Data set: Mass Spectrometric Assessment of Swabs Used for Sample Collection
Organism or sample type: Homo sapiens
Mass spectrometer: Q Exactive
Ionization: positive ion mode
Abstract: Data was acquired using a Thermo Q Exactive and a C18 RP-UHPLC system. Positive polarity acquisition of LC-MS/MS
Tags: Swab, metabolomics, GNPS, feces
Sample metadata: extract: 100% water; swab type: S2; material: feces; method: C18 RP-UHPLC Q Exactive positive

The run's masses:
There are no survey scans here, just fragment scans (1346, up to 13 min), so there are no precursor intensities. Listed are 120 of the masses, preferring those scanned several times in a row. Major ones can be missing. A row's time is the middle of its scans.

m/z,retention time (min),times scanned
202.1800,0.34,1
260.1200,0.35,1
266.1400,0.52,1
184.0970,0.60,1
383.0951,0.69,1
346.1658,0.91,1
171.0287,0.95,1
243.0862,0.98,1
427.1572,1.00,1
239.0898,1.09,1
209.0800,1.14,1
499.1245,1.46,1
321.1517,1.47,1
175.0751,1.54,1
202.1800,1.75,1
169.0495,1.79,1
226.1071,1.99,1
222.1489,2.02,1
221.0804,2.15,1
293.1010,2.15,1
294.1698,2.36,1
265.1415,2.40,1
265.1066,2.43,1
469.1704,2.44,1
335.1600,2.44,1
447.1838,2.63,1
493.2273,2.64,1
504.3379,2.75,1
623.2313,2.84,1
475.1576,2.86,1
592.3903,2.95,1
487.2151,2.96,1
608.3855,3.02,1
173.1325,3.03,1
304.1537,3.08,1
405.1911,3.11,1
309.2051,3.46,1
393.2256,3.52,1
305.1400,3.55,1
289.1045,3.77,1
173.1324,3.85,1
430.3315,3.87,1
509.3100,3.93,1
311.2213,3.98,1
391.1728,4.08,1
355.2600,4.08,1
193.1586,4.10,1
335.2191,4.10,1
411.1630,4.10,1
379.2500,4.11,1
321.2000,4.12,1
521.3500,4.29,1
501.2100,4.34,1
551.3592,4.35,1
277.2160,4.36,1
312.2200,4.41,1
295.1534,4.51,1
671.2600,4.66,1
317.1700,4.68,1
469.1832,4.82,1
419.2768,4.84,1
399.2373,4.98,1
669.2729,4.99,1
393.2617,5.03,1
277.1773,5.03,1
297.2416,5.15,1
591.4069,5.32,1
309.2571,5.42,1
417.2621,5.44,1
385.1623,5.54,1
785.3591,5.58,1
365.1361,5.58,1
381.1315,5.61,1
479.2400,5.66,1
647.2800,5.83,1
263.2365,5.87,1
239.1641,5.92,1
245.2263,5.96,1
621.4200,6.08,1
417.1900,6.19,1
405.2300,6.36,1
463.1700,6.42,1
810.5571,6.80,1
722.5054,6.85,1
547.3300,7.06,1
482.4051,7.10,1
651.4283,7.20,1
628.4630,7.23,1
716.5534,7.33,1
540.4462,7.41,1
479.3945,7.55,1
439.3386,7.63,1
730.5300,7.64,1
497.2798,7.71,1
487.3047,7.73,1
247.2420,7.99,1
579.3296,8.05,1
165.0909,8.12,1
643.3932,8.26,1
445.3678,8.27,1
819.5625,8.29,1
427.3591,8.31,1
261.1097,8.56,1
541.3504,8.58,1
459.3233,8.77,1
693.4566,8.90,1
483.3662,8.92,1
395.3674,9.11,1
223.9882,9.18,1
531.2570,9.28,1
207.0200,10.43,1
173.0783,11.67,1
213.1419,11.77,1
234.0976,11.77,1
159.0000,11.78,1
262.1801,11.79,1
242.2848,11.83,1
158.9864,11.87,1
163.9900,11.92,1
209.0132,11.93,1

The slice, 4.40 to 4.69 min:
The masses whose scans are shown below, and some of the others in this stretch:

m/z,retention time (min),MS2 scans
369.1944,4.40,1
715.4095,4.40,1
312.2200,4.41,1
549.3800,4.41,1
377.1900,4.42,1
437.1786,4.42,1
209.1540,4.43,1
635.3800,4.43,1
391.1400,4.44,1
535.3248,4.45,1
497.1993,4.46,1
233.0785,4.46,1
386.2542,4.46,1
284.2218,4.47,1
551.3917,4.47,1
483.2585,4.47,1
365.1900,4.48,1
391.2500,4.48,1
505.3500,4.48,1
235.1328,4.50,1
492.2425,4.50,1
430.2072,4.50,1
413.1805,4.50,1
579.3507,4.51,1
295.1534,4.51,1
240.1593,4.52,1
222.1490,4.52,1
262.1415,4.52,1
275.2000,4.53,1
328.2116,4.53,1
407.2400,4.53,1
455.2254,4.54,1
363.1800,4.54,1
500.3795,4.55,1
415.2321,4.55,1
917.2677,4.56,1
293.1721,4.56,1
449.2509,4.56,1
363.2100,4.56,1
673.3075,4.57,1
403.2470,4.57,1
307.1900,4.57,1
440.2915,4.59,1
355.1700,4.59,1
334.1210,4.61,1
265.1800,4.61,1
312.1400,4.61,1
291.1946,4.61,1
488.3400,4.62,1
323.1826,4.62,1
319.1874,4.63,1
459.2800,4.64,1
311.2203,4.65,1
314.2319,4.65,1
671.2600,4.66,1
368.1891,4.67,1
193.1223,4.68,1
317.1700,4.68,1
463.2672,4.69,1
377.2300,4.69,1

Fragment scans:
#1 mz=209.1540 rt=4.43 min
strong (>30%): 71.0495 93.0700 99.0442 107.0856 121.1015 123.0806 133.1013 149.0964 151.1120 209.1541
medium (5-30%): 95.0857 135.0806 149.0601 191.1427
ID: Fragment formulas: 151.1120 C10H15O+, 133.1013 C10H13+, 123.0806 C8H11O+, 107.0856 C8H11+, 99.0442 C5H7O2+, 71.0495 C4H7O+. Composition C13H21O2+; not identified further. Confidence 1.00.

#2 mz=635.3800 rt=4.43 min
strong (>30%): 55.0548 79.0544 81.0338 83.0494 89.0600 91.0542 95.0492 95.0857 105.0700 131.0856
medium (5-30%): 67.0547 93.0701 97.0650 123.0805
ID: Small ions: 105.0700 C8H9+, 95.0492 C6H7O+, 83.0494 C5H7O+, 81.0338 C5H5O+, 79.0544 C6H7+. Formula candidates: C35H55O10+, score 0.38. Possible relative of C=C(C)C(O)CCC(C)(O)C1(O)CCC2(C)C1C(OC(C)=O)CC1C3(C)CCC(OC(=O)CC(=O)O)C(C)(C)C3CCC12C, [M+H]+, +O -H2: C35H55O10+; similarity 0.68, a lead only.

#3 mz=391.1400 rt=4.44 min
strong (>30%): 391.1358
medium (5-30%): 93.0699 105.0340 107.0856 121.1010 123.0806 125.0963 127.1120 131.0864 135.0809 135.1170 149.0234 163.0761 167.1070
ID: Small ions: 135.0809 C9H11O+, 127.1120 C8H15O+, 125.0963 C8H13O+, 123.0806 C8H11O+, 93.0699 C7H9+. Formula candidates: C21H19N4O4+, score 0.36.

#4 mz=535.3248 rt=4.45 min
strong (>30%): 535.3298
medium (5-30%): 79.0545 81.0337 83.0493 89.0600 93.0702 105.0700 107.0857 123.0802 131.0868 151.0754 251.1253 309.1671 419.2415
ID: Small ions: 107.0857 C8H11+, 89.0600 C4H9O2+, 83.0493 C5H7O+, 81.0337 C5H5O+, 79.0545 C6H7+. Possible markers: 89.0600 (polyethylene glycol unit). Formula candidates: C28H48NaO8+, score 0.08.

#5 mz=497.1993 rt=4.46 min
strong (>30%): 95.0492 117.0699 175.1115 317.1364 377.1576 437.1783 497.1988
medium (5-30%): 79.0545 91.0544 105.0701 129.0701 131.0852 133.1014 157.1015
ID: Losses from the precursor: C2H4O2 to 437.1783, C6H12O6 to 317.1364. Fragments: 437.1783 C20H30NaO9+, 117.0699 C9H9+. Ion C22H34NaO11+, likely [M+Na]+ of C22H34O11; structure open. Confidence 0.80.

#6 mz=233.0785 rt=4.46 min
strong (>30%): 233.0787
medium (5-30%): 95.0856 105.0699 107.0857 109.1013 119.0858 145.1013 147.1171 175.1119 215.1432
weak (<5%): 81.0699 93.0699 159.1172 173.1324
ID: Fragment formulas: 109.1013 C8H13+, 107.0857 C8H11+, 105.0699 C8H9+, 95.0856 C7H11+. Tentative composition C11H14NaO4+. Confidence 0.59.

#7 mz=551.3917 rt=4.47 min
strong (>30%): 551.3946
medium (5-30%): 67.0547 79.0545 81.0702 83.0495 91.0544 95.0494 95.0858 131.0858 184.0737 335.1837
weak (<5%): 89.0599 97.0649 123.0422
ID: Small ions: 131.0858 C10H11+, 95.0494 C6H7O+, 91.0544 C7H7+, 83.0495 C5H7O+, 79.0545 C6H7+. Possible markers: 91.0544 (benzyl or tropylium).

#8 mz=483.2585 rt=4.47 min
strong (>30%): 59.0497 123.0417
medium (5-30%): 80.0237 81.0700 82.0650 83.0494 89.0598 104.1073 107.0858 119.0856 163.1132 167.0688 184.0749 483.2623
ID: Small ions: 104.1073 C5H14NO+, 89.0598 C4H9O2+, 81.0700 C6H9+, 80.0237 C3H2N3+, 59.0497 C3H7O+. Possible markers: 104.1073 (choline), 89.0598 (polyethylene glycol unit).

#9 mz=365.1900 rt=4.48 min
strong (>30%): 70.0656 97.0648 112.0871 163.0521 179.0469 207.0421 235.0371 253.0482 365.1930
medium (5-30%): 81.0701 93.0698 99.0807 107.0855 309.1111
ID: Small ions: 112.0871 C5H10N3+, 107.0855 C8H11+, 99.0807 C6H11O+, 97.0648 C6H9O+, 70.0656 C4H8N+. Possible markers: 70.0656 (proline immonium).

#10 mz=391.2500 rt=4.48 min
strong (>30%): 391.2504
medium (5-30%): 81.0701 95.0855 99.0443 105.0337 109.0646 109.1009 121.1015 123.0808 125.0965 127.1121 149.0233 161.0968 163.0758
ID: Small ions: 127.1121 C8H15O+, 125.0965 C8H13O+, 123.0808 C8H11O+, 109.1009 C8H13+, 95.0855 C7H11+.

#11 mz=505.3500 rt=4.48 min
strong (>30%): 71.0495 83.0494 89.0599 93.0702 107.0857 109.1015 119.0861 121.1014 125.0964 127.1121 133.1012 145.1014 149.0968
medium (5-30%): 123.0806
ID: Small ions: 133.1012 C10H13+, 125.0964 C8H13O+, 121.1014 C9H13+, 107.0857 C8H11+, 89.0599 C4H9O2+. Possible markers: 89.0599 (polyethylene glycol unit). Formula candidates: C30H49O6+, score 0.27. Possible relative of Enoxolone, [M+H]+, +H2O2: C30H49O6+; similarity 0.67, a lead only.

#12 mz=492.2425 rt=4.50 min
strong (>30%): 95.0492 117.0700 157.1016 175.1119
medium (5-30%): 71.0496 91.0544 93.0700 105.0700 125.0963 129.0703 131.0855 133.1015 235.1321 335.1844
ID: Appears at about the same time as scan 5, and the two masses fit one molecule, C22H34O11, as [M+Na]+ there and [M+NH4]+ here. So this ion is probably C22H38NO11+.

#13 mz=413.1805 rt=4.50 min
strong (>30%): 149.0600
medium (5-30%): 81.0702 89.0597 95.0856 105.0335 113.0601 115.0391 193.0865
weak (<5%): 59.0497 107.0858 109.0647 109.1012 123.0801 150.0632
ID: Peaks explained: 149.0600 C9H9O2+, 115.0391 C5H7O3+, 105.0335 C7H5O+, 89.0597 C4H9O2+. Ion C20H29O9+, likely [M+H]+ of C20H28O9; structure open. Confidence 0.80. Class: Benzene and substituted derivatives.

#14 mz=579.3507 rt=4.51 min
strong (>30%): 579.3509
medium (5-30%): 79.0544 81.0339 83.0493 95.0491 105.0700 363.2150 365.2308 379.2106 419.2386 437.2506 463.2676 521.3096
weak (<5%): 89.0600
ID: Small ions: 105.0700 C8H9+, 95.0491 C6H7O+, 83.0493 C5H7O+, 81.0339 C5H5O+, 79.0544 C6H7+. Formula candidates: C30H52NaO9+, score 0.08.

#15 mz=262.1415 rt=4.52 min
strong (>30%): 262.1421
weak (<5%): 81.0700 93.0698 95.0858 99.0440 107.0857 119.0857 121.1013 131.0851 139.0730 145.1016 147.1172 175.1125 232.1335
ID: Ion C13H21NNaO3+, likely [M+Na]+ of C13H21NO3; structure open. This ion alone may not settle the call. Confidence 0.76.

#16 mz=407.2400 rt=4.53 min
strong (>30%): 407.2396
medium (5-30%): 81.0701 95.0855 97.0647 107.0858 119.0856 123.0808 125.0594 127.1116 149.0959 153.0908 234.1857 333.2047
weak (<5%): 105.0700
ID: Small ions: 123.0808 C8H11O+, 107.0858 C8H11+, 97.0647 C6H9O+, 95.0855 C7H11+, 81.0701 C6H9+.

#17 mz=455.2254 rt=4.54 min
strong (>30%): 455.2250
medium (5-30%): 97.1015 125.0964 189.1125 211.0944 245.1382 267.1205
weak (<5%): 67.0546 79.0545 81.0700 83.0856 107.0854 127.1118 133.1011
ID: Fragment formulas: 267.1205 C12H20NaO5+, 211.0944 C9H16NaO4+, 189.1125 C9H17O4+. Tentative composition C21H36NaO9+.

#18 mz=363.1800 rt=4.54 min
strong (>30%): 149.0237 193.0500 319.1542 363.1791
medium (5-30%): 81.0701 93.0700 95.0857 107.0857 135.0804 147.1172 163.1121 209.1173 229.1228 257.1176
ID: Peaks explained: 319.1542 C18H23O5+, 193.0500 C10H9O4+, 149.0237 C8H5O3+, 107.0857 C8H11+. Tentative composition C20H27O6+. Confidence 0.57.

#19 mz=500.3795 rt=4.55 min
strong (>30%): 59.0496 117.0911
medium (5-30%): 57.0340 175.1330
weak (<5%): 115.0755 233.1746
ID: Fragment formulas: 175.1330 C9H19O3+, 117.0911 C6H13O2+, 59.0496 C3H7O+, 57.0340 C3H5O+. [M+NH4]+ of C24H50O9, probably PPG (8), CC(O)COC(C)COC(C)COC(C)COC(C)COC(C)COC(C)COC(C)CO. Confidence 0.72.
Candidates for C24H50O9 [M+NH4]+, with the chance of each: 72% PPG (8), CC(O)COC(C)COC(C)COC(C)COC(C)COC(C)COC(C)COC(C)CO | 6% CC(O)COC(C)COC(C)COC(C)COCC(C)OCC(C)OCC(C)OCC(C)O | 22% not listed

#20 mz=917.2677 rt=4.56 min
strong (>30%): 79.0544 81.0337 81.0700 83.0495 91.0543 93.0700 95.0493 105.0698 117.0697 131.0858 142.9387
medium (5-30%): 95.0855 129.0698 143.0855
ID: Small ions: 131.0858 C10H11+, 105.0698 C8H9+, 91.0543 C7H7+, 81.0337 C5H5O+, 79.0544 C6H7+. Possible markers: 91.0543 (benzyl or tropylium).

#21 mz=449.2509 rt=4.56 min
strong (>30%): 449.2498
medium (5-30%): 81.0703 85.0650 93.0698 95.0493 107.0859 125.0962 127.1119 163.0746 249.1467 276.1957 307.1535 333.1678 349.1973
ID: Small ions: 127.1119 C8H15O+, 125.0962 C8H13O+, 107.0859 C8H11+, 95.0493 C6H7O+, 85.0650 C5H9O+.

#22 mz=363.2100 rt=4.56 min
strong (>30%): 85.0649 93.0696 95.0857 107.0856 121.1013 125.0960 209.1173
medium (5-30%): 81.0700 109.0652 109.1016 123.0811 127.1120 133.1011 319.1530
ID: Small ions: 121.1013 C9H13+, 107.0856 C8H11+, 95.0857 C7H11+, 93.0696 C7H9+, 85.0649 C5H9O+.

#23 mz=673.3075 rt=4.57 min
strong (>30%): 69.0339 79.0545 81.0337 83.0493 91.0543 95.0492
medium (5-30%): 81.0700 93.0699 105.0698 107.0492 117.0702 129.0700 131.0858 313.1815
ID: Formula candidates: C32H49O15+, score 0.69. The first would be C32H48O15 as [M+H]+. If C32H49O15+: assigned ions: 81.0337 C5H5O+, 79.0545 C6H7+, 69.0339 C4H5O+.

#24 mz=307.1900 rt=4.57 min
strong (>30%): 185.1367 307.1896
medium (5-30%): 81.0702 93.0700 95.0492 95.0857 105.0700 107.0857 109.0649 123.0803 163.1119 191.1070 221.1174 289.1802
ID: Losses from the precursor: H2O to 289.1802. Tentative composition C18H27O4+. A better scan would help confirm this. Confidence 0.78.
Candidates for C18H26O4 [M+H]+, with the chance of each: 10% 2-nonanoyloxyethyl benzoate, CCCCCCCCC(=O)OCCOC(=O)c1ccccc1 | 90% not listed

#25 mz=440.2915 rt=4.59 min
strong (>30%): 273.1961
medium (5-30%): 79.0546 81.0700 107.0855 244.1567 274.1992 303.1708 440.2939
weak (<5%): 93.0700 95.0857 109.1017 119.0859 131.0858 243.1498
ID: Small ions: 107.0855 C8H11+, 81.0700 C6H9+, 79.0546 C6H7+. Formula candidates: C26H38N3O3+, score 0.12.

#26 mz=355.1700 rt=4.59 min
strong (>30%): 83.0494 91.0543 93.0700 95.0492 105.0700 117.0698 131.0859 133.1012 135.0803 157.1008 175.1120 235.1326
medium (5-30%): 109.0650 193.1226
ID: Small ions: 157.1008 C12H13+, 133.1012 C10H13+, 131.0859 C10H11+, 117.0698 C9H9+, 95.0492 C6H7O+. Formula candidates: C22H24FO3+, score 0.38; C25H23O2+, score 0.37; C13H27N2O9+, score 0.08.

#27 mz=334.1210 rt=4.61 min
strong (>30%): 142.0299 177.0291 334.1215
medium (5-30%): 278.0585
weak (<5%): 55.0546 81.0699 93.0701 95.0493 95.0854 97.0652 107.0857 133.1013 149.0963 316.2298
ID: Losses from the precursor: C4H8 to 278.0585. Ion C12H26NNaO4PS+, likely [M+Na]+ of C12H26NO4PS; structure open. This ion alone may not settle the call. Confidence 0.83.

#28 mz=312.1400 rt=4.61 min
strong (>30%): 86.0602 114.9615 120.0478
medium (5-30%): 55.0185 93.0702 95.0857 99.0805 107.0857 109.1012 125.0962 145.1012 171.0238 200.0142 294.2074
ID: Comes out with scan 27, and together they fit one molecule, C12H26NO4PS, as [M+Na]+ there and [M+H]+ here. That would make the ion C12H27NO4PS+.

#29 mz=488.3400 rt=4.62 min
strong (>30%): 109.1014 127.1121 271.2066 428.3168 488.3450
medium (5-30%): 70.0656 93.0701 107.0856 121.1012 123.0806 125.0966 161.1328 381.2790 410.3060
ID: Small ions: 161.1328 C12H17+, 127.1121 C8H15O+, 121.1012 C9H13+, 109.1014 C8H13+, 70.0656 C4H8N+. Possible markers: 70.0656 (proline immonium).

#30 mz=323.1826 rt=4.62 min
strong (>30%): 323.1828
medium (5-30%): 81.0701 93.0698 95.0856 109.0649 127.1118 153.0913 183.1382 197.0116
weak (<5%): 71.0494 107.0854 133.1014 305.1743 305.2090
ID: Small ions: 127.1118 C8H15O+, 109.0649 C7H9O+, 95.0856 C7H11+, 93.0698 C7H9+, 81.0701 C6H9+.

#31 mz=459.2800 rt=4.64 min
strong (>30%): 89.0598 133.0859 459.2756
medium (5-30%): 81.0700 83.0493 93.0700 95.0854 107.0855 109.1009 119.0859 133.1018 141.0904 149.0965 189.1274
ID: Assigned ions: 133.0859 C6H13O3+, 89.0598 C4H9O2+. [M+H]+ of C20H42O11, probably decaethylene glycol, OCCOCCOCCOCCOCCOCCOCCOCCOCCOCCO. Confidence 0.82.
Candidates for C20H42O11 [M+H]+, with the chance of each: 82% decaethylene glycol, OCCOCCOCCOCCOCCOCCOCCOCCOCCOCCO | 18% not listed

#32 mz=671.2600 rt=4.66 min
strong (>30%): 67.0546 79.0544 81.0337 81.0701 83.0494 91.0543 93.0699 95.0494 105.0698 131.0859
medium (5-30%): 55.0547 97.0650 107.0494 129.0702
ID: Small ions: 105.0698 C8H9+, 95.0494 C6H7O+, 83.0494 C5H7O+, 81.0337 C5H5O+, 79.0544 C6H7+. Formula candidates: C24H47O21+, score 0.49; C25H43N4O17+, score 0.10; C37H39N2O10+, score 0.09.

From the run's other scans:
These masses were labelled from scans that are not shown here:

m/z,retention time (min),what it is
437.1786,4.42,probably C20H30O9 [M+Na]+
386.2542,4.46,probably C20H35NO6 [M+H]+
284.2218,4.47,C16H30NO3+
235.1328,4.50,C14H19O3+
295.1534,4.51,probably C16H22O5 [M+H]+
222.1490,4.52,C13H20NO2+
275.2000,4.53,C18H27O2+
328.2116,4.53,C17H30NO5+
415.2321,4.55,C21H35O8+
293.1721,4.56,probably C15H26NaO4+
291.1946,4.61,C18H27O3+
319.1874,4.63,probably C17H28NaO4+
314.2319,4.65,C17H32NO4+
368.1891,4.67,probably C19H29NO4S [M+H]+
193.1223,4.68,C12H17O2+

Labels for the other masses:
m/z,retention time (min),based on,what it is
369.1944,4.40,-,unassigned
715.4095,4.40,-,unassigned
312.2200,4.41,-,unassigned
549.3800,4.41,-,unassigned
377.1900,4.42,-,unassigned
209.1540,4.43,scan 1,C13H21O2+
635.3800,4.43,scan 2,unassigned
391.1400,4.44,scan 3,unassigned
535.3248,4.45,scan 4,unassigned
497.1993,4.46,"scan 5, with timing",probably [M+Na]+ of the molecule that gives 492.2425 (C22H34O11)
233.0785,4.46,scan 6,tentatively C11H14NaO4+
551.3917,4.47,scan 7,unassigned
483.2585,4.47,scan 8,unassigned
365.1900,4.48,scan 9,unassigned
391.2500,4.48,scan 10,unassigned
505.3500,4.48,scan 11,unassigned
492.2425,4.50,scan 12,probably C22H34O11 [M+NH4]+
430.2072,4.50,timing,probably [M+NH4]+ of the molecule that gives 413.1805 (C20H28O9)
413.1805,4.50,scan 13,probably C20H28O9 [M+H]+
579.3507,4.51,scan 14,unassigned
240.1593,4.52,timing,probably [M+H]+ of the molecule that gives 262.1415 (C13H21NO3)
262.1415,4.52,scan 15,probably C13H21NO3 [M+Na]+
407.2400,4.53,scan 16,unassigned
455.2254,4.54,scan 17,tentatively C21H36NaO9+
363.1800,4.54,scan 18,tentatively C20H27O6+
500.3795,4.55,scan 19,"likely PPG (8), C24H50O9 [M+NH4]+, usually a lab contaminant"
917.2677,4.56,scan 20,unassigned
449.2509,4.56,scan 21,unassigned
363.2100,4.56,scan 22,unassigned
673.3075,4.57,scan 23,unassigned
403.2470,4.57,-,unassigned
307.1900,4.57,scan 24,tentatively C18H27O4+
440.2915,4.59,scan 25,unassigned
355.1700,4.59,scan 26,unassigned
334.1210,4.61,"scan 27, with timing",probably [M+Na]+ of the molecule that gives 312.1400 (C12H26NO4PS)
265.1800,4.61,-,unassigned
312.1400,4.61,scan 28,probably C12H26NO4PS [M+H]+
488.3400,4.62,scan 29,unassigned
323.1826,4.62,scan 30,unassigned
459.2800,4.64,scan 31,"likely decaethylene glycol, C20H42O11 [M+H]+, usually a lab contaminant"
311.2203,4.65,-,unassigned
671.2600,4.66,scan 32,unassigned
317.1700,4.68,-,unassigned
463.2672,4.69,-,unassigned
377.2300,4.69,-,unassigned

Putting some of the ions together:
- At 4.50 min, 2 masses probably come from one molecule, C22H34O11: 492.2425 [M+NH4]+ and 497.1993 [M+Na]+.
- At 4.50 min, 2 masses probably come from one molecule, C20H28O9: 413.1805 [M+H]+ and 430.2072 [M+NH4]+.
- At 4.52 min, 2 masses probably come from one molecule, C13H21NO3: 262.1415 [M+Na]+ and 240.1593 [M+H]+.
- At 4.61 min, 2 masses probably come from one molecule, C12H26NO4PS: 312.1400 [M+H]+ and 334.1210 [M+Na]+.